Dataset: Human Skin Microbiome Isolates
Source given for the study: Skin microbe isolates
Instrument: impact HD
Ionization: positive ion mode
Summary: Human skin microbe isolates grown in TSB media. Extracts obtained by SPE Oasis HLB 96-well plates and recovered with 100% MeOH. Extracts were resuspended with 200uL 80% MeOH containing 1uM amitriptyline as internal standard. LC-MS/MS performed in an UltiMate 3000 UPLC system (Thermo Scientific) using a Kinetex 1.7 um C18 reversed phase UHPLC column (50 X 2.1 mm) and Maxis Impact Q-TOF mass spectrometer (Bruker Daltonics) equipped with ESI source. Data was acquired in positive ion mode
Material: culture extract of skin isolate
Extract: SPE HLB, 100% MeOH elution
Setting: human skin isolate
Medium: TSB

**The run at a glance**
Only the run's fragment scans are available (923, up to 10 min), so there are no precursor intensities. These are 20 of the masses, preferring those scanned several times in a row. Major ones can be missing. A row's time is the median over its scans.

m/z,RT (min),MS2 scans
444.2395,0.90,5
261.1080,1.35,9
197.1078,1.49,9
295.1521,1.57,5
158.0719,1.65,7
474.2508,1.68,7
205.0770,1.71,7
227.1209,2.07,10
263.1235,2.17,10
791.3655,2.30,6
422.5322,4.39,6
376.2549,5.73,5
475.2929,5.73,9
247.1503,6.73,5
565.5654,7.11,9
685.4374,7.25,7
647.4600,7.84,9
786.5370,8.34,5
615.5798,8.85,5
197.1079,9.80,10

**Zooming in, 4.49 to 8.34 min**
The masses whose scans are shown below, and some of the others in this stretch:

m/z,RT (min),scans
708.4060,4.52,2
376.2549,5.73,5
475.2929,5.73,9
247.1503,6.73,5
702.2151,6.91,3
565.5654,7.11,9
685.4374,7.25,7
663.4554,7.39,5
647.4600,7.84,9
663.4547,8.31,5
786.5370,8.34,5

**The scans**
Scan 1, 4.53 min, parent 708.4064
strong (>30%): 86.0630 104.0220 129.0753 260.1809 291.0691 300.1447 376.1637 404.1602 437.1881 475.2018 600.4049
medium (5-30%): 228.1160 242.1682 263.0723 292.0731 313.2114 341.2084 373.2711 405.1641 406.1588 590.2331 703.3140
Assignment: C41H51FN7O3+ fits the precursor's mass; [M+H]+ of C41H50FN7O3. Structure not assigned.
Annotated peaks: m/z 600.4049 C40H50N5+ | m/z 475.2018 C31H27N2O3+ | m/z 437.1881 C26H22FN6+ | m/z 404.1602 C21H20N6O3+• | m/z 376.1637 C20H20N6O2+• | m/z 313.2114 C14H27N5O3+• | m/z 300.1447 C15H18N5O2+ | m/z 291.0691 C18H10FNO2+• | m/z 263.0723 C15H8FN4+ | m/z 260.1809 C17H23FN+ | m/z 228.1160 C12H17FO3+•

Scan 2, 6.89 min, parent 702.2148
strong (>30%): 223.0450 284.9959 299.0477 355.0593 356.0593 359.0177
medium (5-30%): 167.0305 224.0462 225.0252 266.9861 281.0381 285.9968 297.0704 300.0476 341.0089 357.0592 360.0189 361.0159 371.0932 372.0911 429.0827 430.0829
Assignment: Formula only (level 4): C30H34F3N3O13, [M+H]+.
Annotated peaks: m/z 372.0911 C13H17F3NO8+ | m/z 266.9861 C7H2F3N2O6+ | m/z 223.0450 C7H11O8+

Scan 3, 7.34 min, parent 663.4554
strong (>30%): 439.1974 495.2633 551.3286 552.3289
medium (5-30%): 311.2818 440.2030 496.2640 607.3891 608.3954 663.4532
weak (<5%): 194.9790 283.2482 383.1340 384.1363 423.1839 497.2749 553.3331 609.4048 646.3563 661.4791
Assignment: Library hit: Tris(2,4-di-tert-butylphenyl)phosphate; C42H63O4P; [M+H]+; CC(C)(C)c1ccc(OP(=O)(Oc2ccc(C(C)(C)C)cc2C(C)(C)C)Oc2ccc(C(C)(C)C)cc2C(C)(C)C)c(C(C)(C)C)c1.
Annotated peaks: m/z 663.4532 C42H64O4P+ precursor | m/z 607.3891 C38H56O4P+ loss of C4H8 | m/z 551.3286 C34H48O4P+

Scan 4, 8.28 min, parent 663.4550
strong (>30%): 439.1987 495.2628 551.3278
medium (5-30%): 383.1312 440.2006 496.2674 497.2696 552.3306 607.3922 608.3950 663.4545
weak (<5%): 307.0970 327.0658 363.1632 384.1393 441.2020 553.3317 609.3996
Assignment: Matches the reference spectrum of Tris(2,4-di-tert-butylphenyl)phosphate. Formula C42H63O4P, ion [M+H]+, structure O(c1ccc(C(C)(C)C)cc1C(C)(C)C)P(=O)(Oc1ccc(C(C)(C)C)cc1C(C)(C)C)Oc1ccc(C(C)(C)C)cc1C(C)(C)C.
Annotated peaks: m/z 663.4545 C42H64O4P+ precursor | m/z 607.3922 C38H56O4P+ loss of C4H8 | m/z 551.3278 C34H48O4P+

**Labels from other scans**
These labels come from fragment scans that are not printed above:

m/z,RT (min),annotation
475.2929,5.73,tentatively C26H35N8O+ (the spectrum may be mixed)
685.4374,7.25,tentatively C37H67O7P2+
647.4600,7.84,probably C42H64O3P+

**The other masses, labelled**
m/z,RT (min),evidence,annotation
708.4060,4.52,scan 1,probably C41H50FN7O3 [M+H]+
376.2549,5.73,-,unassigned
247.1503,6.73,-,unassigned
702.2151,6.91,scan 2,probably C30H34F3N3O13 [M+H]+
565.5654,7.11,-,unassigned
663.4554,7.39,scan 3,"putatively Tris(2,4-di-tert-butylphenyl)phosphate, C42H63O4P [M+H]+, usually a lab contaminant"
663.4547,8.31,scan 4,"putatively Tris(2,4-di-tert-butylphenyl)phosphate, C42H63O4P [M+H]+, usually a lab contaminant"
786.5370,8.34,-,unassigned